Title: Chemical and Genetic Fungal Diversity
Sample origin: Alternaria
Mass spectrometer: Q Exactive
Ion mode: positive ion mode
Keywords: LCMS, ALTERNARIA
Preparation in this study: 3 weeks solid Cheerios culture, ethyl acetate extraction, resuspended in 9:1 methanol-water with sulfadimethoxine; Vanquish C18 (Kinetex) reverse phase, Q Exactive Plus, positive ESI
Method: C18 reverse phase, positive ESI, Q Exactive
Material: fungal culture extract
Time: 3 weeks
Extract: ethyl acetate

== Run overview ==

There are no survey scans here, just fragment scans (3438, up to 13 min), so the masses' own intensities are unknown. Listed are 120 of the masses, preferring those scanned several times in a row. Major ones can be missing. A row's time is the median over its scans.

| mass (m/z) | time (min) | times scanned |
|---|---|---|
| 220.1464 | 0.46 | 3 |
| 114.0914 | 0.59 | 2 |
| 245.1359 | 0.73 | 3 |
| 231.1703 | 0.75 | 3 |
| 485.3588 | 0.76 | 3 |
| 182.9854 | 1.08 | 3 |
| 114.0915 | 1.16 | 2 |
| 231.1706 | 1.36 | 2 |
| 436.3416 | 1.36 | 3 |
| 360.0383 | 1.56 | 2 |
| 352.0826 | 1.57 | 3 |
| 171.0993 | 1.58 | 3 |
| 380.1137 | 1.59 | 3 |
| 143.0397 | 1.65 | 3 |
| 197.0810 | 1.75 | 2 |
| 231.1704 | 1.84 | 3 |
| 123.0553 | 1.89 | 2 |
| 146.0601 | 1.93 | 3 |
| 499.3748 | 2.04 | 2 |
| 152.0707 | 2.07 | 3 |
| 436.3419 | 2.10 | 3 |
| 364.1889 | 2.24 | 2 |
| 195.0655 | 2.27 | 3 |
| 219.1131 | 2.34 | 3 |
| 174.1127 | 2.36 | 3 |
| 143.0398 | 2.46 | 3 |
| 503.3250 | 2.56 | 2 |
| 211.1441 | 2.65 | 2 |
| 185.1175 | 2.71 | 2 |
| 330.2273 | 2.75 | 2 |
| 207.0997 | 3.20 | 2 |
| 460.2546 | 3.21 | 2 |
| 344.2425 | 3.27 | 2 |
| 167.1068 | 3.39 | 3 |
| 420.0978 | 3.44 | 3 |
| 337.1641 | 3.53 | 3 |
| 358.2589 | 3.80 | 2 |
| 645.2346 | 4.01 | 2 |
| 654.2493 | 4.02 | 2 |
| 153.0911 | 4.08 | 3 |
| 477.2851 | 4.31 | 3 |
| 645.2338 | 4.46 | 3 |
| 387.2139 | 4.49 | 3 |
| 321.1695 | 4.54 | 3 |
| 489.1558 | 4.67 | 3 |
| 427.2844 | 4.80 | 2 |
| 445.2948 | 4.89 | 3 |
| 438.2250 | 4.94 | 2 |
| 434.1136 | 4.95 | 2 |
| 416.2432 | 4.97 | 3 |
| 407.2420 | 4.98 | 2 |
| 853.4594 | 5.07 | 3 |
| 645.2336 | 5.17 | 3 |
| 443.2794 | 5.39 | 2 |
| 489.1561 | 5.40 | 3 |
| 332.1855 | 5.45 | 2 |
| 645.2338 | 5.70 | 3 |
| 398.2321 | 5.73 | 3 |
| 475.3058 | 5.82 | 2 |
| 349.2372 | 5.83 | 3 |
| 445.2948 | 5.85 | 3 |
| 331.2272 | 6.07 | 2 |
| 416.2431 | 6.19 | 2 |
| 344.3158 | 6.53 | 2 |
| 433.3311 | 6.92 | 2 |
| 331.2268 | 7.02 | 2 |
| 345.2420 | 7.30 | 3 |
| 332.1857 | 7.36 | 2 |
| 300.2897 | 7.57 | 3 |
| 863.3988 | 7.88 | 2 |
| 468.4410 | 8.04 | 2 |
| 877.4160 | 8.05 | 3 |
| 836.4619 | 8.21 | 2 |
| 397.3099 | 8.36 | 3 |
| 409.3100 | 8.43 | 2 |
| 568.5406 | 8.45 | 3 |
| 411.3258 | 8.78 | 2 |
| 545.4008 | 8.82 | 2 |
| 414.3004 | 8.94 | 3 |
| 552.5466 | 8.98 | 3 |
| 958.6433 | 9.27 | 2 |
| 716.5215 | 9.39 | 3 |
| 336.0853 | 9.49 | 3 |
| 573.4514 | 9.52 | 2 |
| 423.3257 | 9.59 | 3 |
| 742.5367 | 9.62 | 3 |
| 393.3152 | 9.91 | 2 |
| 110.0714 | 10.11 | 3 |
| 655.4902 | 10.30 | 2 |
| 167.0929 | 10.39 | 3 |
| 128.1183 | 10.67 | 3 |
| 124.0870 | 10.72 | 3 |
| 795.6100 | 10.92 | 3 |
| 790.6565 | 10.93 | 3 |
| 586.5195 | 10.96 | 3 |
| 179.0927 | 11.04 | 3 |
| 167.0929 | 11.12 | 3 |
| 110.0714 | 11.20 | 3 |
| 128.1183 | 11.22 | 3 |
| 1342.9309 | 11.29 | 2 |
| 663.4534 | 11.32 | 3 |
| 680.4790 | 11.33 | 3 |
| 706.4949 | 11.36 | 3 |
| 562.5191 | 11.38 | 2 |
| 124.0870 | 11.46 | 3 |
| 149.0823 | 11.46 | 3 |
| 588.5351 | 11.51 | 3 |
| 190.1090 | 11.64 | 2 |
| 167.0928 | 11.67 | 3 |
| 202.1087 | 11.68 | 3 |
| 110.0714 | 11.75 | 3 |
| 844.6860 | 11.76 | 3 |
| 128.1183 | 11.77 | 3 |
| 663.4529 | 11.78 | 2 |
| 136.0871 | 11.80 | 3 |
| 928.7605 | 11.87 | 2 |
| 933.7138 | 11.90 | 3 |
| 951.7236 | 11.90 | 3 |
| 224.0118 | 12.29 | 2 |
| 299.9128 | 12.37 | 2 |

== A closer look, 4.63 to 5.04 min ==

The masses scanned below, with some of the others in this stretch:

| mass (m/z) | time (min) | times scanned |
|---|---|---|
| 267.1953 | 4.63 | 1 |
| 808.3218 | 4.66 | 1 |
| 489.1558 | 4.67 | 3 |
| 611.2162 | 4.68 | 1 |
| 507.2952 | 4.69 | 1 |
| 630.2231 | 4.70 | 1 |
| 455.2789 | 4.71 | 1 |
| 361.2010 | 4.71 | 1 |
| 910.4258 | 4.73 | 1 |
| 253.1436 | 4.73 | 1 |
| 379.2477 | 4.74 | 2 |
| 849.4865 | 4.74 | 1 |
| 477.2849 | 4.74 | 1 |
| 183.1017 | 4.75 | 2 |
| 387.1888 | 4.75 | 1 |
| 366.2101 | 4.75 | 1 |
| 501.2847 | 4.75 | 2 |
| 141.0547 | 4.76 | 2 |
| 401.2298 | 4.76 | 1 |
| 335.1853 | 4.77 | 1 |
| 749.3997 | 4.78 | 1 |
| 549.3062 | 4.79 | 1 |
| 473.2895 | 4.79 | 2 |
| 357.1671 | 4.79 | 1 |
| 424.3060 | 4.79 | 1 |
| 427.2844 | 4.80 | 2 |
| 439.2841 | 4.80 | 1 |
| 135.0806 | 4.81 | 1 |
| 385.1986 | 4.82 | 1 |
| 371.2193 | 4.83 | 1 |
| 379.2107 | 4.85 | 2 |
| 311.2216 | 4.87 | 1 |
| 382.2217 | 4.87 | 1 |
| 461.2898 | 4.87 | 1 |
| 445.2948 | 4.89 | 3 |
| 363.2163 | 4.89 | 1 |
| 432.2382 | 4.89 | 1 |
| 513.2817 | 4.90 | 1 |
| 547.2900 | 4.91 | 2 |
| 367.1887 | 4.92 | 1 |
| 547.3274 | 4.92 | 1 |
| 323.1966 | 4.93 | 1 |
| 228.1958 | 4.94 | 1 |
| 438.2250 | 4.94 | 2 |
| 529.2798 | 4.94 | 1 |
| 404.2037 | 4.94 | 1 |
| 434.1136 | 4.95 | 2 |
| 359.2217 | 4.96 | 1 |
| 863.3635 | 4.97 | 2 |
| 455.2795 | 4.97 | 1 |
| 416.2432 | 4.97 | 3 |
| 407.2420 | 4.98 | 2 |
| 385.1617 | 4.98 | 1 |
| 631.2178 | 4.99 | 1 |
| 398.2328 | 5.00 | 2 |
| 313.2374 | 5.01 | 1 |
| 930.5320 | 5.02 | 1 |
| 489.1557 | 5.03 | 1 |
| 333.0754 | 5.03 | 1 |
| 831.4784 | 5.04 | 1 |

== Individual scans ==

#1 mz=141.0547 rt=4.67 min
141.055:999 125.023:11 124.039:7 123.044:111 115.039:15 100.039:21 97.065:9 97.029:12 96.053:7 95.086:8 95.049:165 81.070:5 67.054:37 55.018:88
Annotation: Composition C7H9O3+; not identified further.
Peak assignments:
- m/z 141.055 C7H9O3+ precursor
- m/z 125.023 C6H5O3+
- m/z 123.044 C7H7O2+
- m/z 115.039 C5H7O3+
- m/z 97.065 C6H9O+
- m/z 97.029 C5H5O2+
- m/z 95.049 C6H7O+
- m/z 67.054 C5H7+
- m/z 55.018 C3H3O+

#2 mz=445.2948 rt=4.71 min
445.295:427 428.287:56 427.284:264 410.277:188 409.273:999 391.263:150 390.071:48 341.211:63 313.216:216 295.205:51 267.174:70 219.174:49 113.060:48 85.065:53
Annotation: Composition C27H41O5+; not identified further.
Peak assignments:
- m/z 445.295 C27H41O5+ precursor
- m/z 427.284 C27H39O4+
- m/z 409.273 C27H37O3+
- m/z 391.263 C27H35O2+
- m/z 341.211 C22H29O3+
- m/z 313.216 C21H29O2+
- m/z 295.205 C21H27O+
- m/z 267.174 C19H23O+
- m/z 219.174 C15H23O+
- m/z 113.060 C6H9O2+
- m/z 85.065 C5H9O+

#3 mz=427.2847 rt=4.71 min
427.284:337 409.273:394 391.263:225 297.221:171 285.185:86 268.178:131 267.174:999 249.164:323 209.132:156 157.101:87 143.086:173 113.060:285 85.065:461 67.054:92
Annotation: Composition C27H39O4+; not identified further.
Peak assignments:
- m/z 427.284 C27H39O4+ precursor
- m/z 409.273 C27H37O3+
- m/z 391.263 C27H35O2+
- m/z 297.221 C21H29O+
- m/z 285.185 C19H25O2+
- m/z 267.174 C19H23O+
- m/z 249.164 C19H21+
- m/z 209.132 C16H17+
- m/z 157.101 C12H13+
- m/z 143.086 C11H11+
- m/z 113.060 C6H9O2+
- m/z 85.065 C5H9O+
- m/z 67.054 C5H7+

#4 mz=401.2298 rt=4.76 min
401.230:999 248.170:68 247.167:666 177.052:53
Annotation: C22H34NaO5+; most likely C22H34O5 as [M+Na]+. No structure assigned.
Peak assignments:
- m/z 401.230 C22H34NaO5+ precursor
- m/z 247.167 C14H24NaO2+
- m/z 177.052 C8H10NaO3+
Possible structures for C22H34O5 [M+Na]+ (probability):
- Tricycloalternarene 7b, COC1CCC2=C(CC3C(C(C)CCC(O)C(C)(C)O)=CCC3(C)O2)C1=O: 9%
- Tricycloalternarene 7a, COC1CCC(=O)C2=C1OC1(C)CC=C(C(C)CCC(O)C(C)(C)O)C1C2: 7%
- other: 84%

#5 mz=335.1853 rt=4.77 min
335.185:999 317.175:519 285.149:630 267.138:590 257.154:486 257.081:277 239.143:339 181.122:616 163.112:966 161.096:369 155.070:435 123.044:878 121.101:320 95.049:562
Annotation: Composition C19H27O5+; not identified further.
Peak assignments:
- m/z 335.185 C19H27O5+ precursor
- m/z 317.175 C19H25O4+
- m/z 285.149 C18H21O3+
- m/z 267.138 C18H19O2+
- m/z 257.154 C17H21O2+
- m/z 239.143 C17H19O+
- m/z 181.122 C11H17O2+
- m/z 163.112 C11H15O+
- m/z 161.096 C11H13O+
- m/z 155.070 C8H11O3+
- m/z 123.044 C7H7O2+
- m/z 95.049 C6H7O+

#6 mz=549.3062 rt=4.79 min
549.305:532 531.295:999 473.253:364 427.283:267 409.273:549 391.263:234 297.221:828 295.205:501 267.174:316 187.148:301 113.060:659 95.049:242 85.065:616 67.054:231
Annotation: Composition C30H45O9+; not identified further.
Peak assignments:
- m/z 549.305 C30H45O9+ precursor
- m/z 531.295 C30H43O8+
- m/z 473.253 C27H37O7+
- m/z 427.283 C27H39O4+
- m/z 409.273 C27H37O3+
- m/z 391.263 C27H35O2+
- m/z 297.221 C21H29O+
- m/z 295.205 C21H27O+
- m/z 267.174 C19H23O+
- m/z 187.148 C14H19+
- m/z 113.060 C6H9O2+
- m/z 95.049 C6H7O+
- m/z 85.065 C5H9O+
- m/z 67.054 C5H7+

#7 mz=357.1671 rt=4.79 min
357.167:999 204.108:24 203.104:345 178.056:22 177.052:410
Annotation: C19H26NaO5+; most likely C19H26O5 as [M+Na]+. No structure assigned.
Peak assignments:
- m/z 357.167 C19H26NaO5+ precursor
- m/z 203.104 C11H16NaO2+
- m/z 177.052 C8H10NaO3+

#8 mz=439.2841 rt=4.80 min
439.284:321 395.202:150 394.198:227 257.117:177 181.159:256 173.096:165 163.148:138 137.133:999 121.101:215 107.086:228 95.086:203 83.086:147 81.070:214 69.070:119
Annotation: Composition C28H39O4+; not identified further.
Peak assignments:
- m/z 439.284 C28H39O4+ precursor
- m/z 257.117 C16H17O3+
- m/z 181.159 C12H21O+
- m/z 173.096 C12H13O+
- m/z 163.148 C12H19+
- m/z 137.133 C10H17+
- m/z 107.086 C8H11+
- m/z 95.086 C7H11+
- m/z 83.086 C6H11+
- m/z 81.070 C6H9+
- m/z 69.070 C5H9+

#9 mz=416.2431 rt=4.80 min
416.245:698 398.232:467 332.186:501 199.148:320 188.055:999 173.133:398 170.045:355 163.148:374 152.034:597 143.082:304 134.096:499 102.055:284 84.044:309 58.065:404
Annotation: C24H34NO5+; most likely C24H33NO5 as [M+H]+. No structure assigned.
Peak assignments:
- m/z 416.245 C24H34NO5+ precursor
- m/z 398.232 C24H32NO4+
- m/z 332.186 C19H26NO4+
- m/z 199.148 C15H19+
- m/z 188.055 C7H10NO5+
- m/z 173.133 C13H17+
- m/z 170.045 C7H8NO4+
- m/z 163.148 C12H19+
- m/z 152.034 C7H6NO3+
- m/z 134.096 C9H12N+
- m/z 102.055 C4H8NO2+
- m/z 84.044 C4H6NO+
- m/z 58.065 C3H8N+

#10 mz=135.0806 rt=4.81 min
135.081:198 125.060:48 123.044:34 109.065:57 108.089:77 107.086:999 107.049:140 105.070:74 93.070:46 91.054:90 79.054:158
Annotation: Composition C9H11O+; not identified further.
Peak assignments:
- m/z 135.081 C9H11O+ precursor
- m/z 109.065 C7H9O+
- m/z 107.086 C8H11+
- m/z 107.049 C7H7O+
- m/z 105.070 C8H9+
- m/z 93.070 C7H9+
- m/z 91.054 C7H7+
- m/z 79.054 C6H7+

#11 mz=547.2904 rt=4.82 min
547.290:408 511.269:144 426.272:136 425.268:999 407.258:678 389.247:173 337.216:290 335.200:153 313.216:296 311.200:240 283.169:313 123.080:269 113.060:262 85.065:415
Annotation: Best ion formula, uncertain: C30H43O9+.
Peak assignments:
- m/z 547.290 C30H43O9+ precursor
- m/z 511.269 C30H39O7+
- m/z 425.268 C27H37O4+
- m/z 407.258 C27H35O3+
- m/z 389.247 C27H33O2+
- m/z 337.216 C23H29O2+
- m/z 335.200 C23H27O2+
- m/z 313.216 C21H29O2+
- m/z 311.200 C21H27O2+
- m/z 283.169 C19H23O2+
- m/z 123.080 C8H11O+
- m/z 113.060 C6H9O2+
- m/z 85.065 C5H9O+

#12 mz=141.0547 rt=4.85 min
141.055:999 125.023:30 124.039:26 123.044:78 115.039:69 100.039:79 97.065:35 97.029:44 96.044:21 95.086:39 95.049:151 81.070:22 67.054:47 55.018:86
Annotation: C7H9O3+; most likely C7H8O3 as [M+H]+. No structure assigned.
Peak assignments:
- m/z 141.055 C7H9O3+ precursor
- m/z 125.023 C6H5O3+
- m/z 123.044 C7H7O2+
- m/z 115.039 C5H7O3+
- m/z 97.065 C6H9O+
- m/z 97.029 C5H5O2+
- m/z 95.049 C6H7O+
- m/z 67.054 C5H7+
- m/z 55.018 C3H3O+

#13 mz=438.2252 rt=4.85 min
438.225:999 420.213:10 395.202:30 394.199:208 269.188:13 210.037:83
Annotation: Appears at about the same time as scan 9, and together they fit one molecule, C24H33NO5, as [M+H]+ there and [M+Na]+ here. So this ion is probably C24H33NNaO5+.
Peak assignments:
- m/z 438.225 C24H33NNaO5+ precursor
- m/z 394.199 C22H29NNaO4+
- m/z 269.188 C17H26NaO+
- m/z 210.037 C7H9NNaO5+

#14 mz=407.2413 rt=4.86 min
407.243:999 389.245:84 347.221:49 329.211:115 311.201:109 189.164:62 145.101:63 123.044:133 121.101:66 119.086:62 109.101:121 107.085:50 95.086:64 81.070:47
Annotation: C23H35O6+; most likely C23H34O6 as [M+H]+. No structure assigned.
Peak assignments:
- m/z 407.243 C23H35O6+ precursor
- m/z 347.221 C21H31O4+
- m/z 329.211 C21H29O3+
- m/z 311.201 C21H27O2+
- m/z 189.164 C14H21+
- m/z 145.101 C11H13+
- m/z 123.044 C7H7O2+
- m/z 119.086 C9H11+
- m/z 109.101 C8H13+
- m/z 107.085 C8H11+
- m/z 95.086 C7H11+
- m/z 81.070 C6H9+

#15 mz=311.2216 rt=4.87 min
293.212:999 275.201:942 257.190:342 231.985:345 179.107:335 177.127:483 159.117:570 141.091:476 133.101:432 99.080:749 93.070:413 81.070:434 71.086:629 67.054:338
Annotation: Composition C18H31O4+; not identified further.
Peak assignments:
- m/z 293.212 C18H29O3+
- m/z 275.201 C18H27O2+
- m/z 257.190 C18H25O+
- m/z 179.107 C11H15O2+
- m/z 177.127 C12H17O+
- m/z 159.117 C12H15+
- m/z 141.091 C8H13O2+
- m/z 133.101 C10H13+
- m/z 99.080 C6H11O+
- m/z 93.070 C7H9+
- m/z 81.070 C6H9+
- m/z 71.086 C5H11+
- m/z 67.054 C5H7+

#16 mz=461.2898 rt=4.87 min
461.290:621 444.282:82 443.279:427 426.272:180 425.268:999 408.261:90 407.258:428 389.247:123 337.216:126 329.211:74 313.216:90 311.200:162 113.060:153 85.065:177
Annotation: Composition C27H41O6+; not identified further.
Peak assignments:
- m/z 461.290 C27H41O6+ precursor
- m/z 443.279 C27H39O5+
- m/z 425.268 C27H37O4+
- m/z 407.258 C27H35O3+
- m/z 389.247 C27H33O2+
- m/z 329.211 C21H29O3+
- m/z 313.216 C21H29O2+
- m/z 311.200 C21H27O2+
- m/z 113.060 C6H9O2+
- m/z 85.065 C5H9O+

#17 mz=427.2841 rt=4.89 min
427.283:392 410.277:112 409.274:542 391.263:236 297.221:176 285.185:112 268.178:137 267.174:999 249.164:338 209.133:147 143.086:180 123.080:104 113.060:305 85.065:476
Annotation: Composition C27H39O4+; not identified further. Likely class: Steroids and steroid derivatives.
Peak assignments:
- m/z 427.283 C27H39O4+ precursor
- m/z 409.274 C27H37O3+
- m/z 391.263 C27H35O2+
- m/z 297.221 C21H29O+
- m/z 285.185 C19H25O2+
- m/z 267.174 C19H23O+
- m/z 249.164 C19H21+
- m/z 209.133 C16H17+
- m/z 143.086 C11H11+
- m/z 123.080 C8H11O+
- m/z 113.060 C6H9O2+
- m/z 85.065 C5H9O+

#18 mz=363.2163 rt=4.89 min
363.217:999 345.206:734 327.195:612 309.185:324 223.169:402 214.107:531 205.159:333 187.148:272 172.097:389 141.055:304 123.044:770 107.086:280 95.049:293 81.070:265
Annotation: Composition C21H31O5+; not identified further.
Peak assignments:
- m/z 363.217 C21H31O5+ precursor
- m/z 345.206 C21H29O4+
- m/z 327.195 C21H27O3+
- m/z 309.185 C21H25O2+
- m/z 223.169 C14H23O2+
- m/z 205.159 C14H21O+
- m/z 187.148 C14H19+
- m/z 141.055 C7H9O3+
- m/z 123.044 C7H7O2+
- m/z 107.086 C8H11+
- m/z 95.049 C6H7O+
- m/z 81.070 C6H9+

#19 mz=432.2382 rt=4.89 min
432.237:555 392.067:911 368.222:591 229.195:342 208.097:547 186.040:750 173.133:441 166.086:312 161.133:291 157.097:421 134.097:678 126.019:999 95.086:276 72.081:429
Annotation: C24H34NO6+; most likely C24H33NO6 as [M+H]+. No structure assigned.
Peak assignments:
- m/z 432.237 C24H34NO6+ precursor
- m/z 368.222 C23H30NO3+
- m/z 229.195 C17H25+
- m/z 208.097 C11H14NO3+
- m/z 186.040 C7H8NO5+
- m/z 173.133 C13H17+
- m/z 166.086 C9H12NO2+
- m/z 161.133 C12H17+
- m/z 134.097 C9H12N+
- m/z 126.019 C5H4NO3+
- m/z 95.086 C7H11+
- m/z 72.081 C4H10N+

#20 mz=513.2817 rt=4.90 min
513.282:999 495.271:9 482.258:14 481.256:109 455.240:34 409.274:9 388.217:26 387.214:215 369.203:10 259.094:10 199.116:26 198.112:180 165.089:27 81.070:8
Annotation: C28H42NaO7+; most likely C28H42O7 as [M+Na]+. No structure assigned.
Peak assignments:
- m/z 513.282 C28H42NaO7+ precursor
- m/z 495.271 C28H40NaO6+
- m/z 481.256 C27H38NaO6+
- m/z 455.240 C25H36NaO6+
- m/z 409.274 C27H37O3+
- m/z 387.214 C21H32NaO5+
- m/z 369.203 C21H30NaO4+
- m/z 259.094 C13H16NaO4+
- m/z 165.089 C8H14NaO2+

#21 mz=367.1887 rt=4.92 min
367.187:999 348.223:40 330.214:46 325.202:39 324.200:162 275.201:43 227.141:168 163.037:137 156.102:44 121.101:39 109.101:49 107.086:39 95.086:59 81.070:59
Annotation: C21H28NaO4+; most likely C21H28O4 as [M+Na]+. No structure assigned.
Peak assignments:
- m/z 367.187 C21H28NaO4+ precursor
- m/z 275.201 C18H27O2+
- m/z 227.141 C14H20NaO+
- m/z 163.037 C7H8NaO3+
- m/z 109.101 C8H13+
- m/z 107.086 C8H11+
- m/z 95.086 C7H11+
- m/z 81.070 C6H9+
Possible structures for C21H28O4 [M+Na]+ (probability):
- CC1CC2=C(CC3C(C)(CCC4C(C)(C)C=CC(=O)C43C)O2)C(=O)O1: 4%
- CC1CC(=O)C2=C(O1)OC1(C)CCC3C(C)(C)C=CC(=O)C3(C)C1C2: 4%
- CC(C=O)=CCCC(C)C1=CCC2(C)OC3=C(CC12)C(=O)CCC3O: 3%
- other: 89%

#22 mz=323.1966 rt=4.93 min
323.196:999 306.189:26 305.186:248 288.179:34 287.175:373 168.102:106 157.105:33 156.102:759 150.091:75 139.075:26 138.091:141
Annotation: Best ion formula, uncertain: C17H27N2O4+.
Peak assignments:
- m/z 323.196 C17H27N2O4+ precursor
- m/z 305.186 C17H25N2O3+
- m/z 287.175 C17H23N2O2+
- m/z 168.102 C9H14NO2+
- m/z 156.102 C8H14NO2+
- m/z 150.091 C9H12NO+
- m/z 138.091 C8H12NO+

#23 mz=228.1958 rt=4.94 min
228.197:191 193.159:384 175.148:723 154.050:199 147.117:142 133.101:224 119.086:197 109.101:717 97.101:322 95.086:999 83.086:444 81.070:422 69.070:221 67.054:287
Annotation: Composition C13H26NO2+; not identified further.
Peak assignments:
- m/z 228.197 C13H26NO2+ precursor
- m/z 193.159 C13H21O+
- m/z 175.148 C13H19+
- m/z 147.117 C11H15+
- m/z 133.101 C10H13+
- m/z 119.086 C9H11+
- m/z 109.101 C8H13+
- m/z 97.101 C7H13+
- m/z 95.086 C7H11+
- m/z 83.086 C6H11+
- m/z 81.070 C6H9+
- m/z 69.070 C5H9+
- m/z 67.054 C5H7+

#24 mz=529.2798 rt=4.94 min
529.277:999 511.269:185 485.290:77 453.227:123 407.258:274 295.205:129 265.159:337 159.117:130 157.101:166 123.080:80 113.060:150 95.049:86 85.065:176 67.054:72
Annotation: Composition C30H41O8+; not identified further.
Peak assignments:
- m/z 529.277 C30H41O8+ precursor
- m/z 511.269 C30H39O7+
- m/z 485.290 C29H41O6+
- m/z 453.227 C27H33O6+
- m/z 407.258 C27H35O3+
- m/z 295.205 C21H27O+
- m/z 265.159 C19H21O+
- m/z 159.117 C12H15+
- m/z 157.101 C12H13+
- m/z 123.080 C8H11O+
- m/z 113.060 C6H9O2+
- m/z 95.049 C6H7O+
- m/z 85.065 C5H9O+
- m/z 67.054 C5H7+

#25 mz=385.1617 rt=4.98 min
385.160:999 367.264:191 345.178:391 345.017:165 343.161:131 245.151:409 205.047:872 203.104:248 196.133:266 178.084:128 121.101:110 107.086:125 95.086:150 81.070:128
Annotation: C20H26NaO6+; most likely C20H26O6 as [M+Na]+. No structure assigned.
Peak assignments:
- m/z 385.160 C20H26NaO6+ precursor
- m/z 245.151 C14H22NaO2+
- m/z 205.047 C9H10NaO4+
- m/z 203.104 C11H16NaO2+
- m/z 107.086 C8H11+
- m/z 95.086 C7H11+
- m/z 81.070 C6H9+

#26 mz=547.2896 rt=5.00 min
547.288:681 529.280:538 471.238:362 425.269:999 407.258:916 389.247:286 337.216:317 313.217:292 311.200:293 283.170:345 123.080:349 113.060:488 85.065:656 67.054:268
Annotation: Best ion formula, uncertain: C30H43O9+.
Peak assignments:
- m/z 547.288 C30H43O9+ precursor
- m/z 529.280 C30H41O8+
- m/z 471.238 C27H35O7+
- m/z 425.269 C27H37O4+
- m/z 407.258 C27H35O3+
- m/z 389.247 C27H33O2+
- m/z 337.216 C23H29O2+
- m/z 313.217 C21H29O2+
- m/z 311.200 C21H27O2+
- m/z 283.170 C19H23O2+
- m/z 123.080 C8H11O+
- m/z 113.060 C6H9O2+
- m/z 85.065 C5H9O+
- m/z 67.054 C5H7+

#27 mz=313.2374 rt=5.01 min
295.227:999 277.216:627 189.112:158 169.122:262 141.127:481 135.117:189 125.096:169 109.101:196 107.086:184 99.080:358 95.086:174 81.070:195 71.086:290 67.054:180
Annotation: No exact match. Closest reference: FA 18:2;O ([M+H]+ 297.2424), shifted by +15.9949 (+O). So [M+H]+ of C18H32O4. Treat the relationship as a lead only.
Peak assignments:
- m/z 295.227 C18H31O3+
- m/z 277.216 C18H29O2+
- m/z 169.122 C10H17O2+
- m/z 135.117 C10H15+
- m/z 125.096 C8H13O+
- m/z 109.101 C8H13+
- m/z 107.086 C8H11+
- m/z 99.080 C6H11O+
- m/z 95.086 C7H11+
- m/z 81.070 C6H9+
- m/z 71.086 C5H11+
- m/z 67.054 C5H7+

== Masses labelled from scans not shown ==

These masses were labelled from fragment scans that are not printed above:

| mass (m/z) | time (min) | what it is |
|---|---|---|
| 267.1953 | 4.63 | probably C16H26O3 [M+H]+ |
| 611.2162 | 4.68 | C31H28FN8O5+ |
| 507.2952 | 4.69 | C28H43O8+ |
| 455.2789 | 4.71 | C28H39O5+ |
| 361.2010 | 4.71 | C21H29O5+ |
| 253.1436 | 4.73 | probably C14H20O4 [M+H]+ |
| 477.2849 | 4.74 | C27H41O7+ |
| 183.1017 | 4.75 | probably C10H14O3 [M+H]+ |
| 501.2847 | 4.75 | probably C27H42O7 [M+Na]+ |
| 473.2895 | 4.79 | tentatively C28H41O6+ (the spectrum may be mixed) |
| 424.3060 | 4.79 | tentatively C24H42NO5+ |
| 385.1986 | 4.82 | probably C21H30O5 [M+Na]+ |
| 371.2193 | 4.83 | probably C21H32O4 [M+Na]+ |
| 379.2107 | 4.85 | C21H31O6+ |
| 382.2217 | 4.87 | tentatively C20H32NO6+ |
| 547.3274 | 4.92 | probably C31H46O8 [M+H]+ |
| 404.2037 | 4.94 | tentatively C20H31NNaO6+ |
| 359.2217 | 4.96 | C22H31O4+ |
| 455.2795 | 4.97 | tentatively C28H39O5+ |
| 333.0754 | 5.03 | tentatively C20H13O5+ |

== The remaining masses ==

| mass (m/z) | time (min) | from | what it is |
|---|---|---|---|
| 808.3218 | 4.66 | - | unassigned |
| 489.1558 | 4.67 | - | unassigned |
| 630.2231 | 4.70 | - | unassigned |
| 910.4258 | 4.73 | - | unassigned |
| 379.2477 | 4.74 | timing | probably [M+H]+ of the molecule that gives 401.2298 (C22H34O5) |
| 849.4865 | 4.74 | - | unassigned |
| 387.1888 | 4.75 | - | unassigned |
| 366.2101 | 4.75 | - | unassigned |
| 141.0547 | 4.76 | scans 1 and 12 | probably C7H8O3 [M+H]+ |
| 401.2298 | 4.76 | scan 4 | probably C22H34O5 [M+Na]+ |
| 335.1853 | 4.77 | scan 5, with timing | probably [M+H]+ of the molecule that gives 357.1671 (C19H26O5) |
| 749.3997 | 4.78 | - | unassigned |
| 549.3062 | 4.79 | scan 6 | C30H45O9+ |
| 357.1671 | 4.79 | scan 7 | probably C19H26O5 [M+Na]+ |
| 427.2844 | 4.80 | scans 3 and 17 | C27H39O4+ |
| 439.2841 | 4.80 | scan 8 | C28H39O4+ |
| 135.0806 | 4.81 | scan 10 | C9H11O+ |
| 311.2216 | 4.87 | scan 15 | C18H31O4+ |
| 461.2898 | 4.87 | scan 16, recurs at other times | C27H41O6+ (perhaps background, or a peak's tail) |
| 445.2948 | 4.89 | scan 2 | C27H41O5+ |
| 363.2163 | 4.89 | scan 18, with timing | probably [M+H]+ of the molecule that gives 385.1986 (C21H30O5) |
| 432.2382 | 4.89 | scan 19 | probably C24H33NO6 [M+H]+ |
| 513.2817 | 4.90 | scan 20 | probably C28H42O7 [M+Na]+ |
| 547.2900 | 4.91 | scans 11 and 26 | tentatively C30H43O9+ |
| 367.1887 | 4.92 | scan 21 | probably C21H28O4 [M+Na]+ |
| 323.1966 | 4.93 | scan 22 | tentatively C17H27N2O4+ |
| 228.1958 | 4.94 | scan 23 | C13H26NO2+ |
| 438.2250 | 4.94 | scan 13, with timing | probably [M+Na]+ of the molecule that gives 416.2432 (C24H33NO5) |
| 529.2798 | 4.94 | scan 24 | C30H41O8+ |
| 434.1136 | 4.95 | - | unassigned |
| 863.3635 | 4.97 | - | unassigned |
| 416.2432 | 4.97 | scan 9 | probably C24H33NO5 [M+H]+ |
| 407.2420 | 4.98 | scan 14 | probably C23H34O6 [M+H]+ |
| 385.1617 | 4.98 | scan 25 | probably C20H26O6 [M+Na]+ |
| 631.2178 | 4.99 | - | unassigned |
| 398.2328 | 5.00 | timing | probably [M+H-H2O]+ of the molecule that gives 416.2432 (C24H33NO5) |
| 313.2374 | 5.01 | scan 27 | probably C18H32O4 [M+H]+ |
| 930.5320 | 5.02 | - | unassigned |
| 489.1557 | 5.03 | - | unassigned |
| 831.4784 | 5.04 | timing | probably [2M+H]+ of the molecule that gives 416.2432 (C24H33NO5) |

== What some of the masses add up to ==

- At 4.76 min, 2 masses probably come from one molecule, C22H34O5: 401.2298 [M+Na]+ and 379.2477 [M+H]+.
- At 4.79 min, 2 masses probably come from one molecule, C19H26O5: 357.1671 [M+Na]+ and 335.1853 [M+H]+.
- At 4.82 min, 2 masses probably come from one molecule, C21H30O5: 385.1986 [M+Na]+ and 363.2163 [M+H]+.
- At 4.97 min, 4 masses probably come from one molecule, C24H33NO5: 416.2432 [M+H]+, 438.2250 [M+Na]+, 398.2328 [M+H-H2O]+ and 831.4784 [2M+H]+.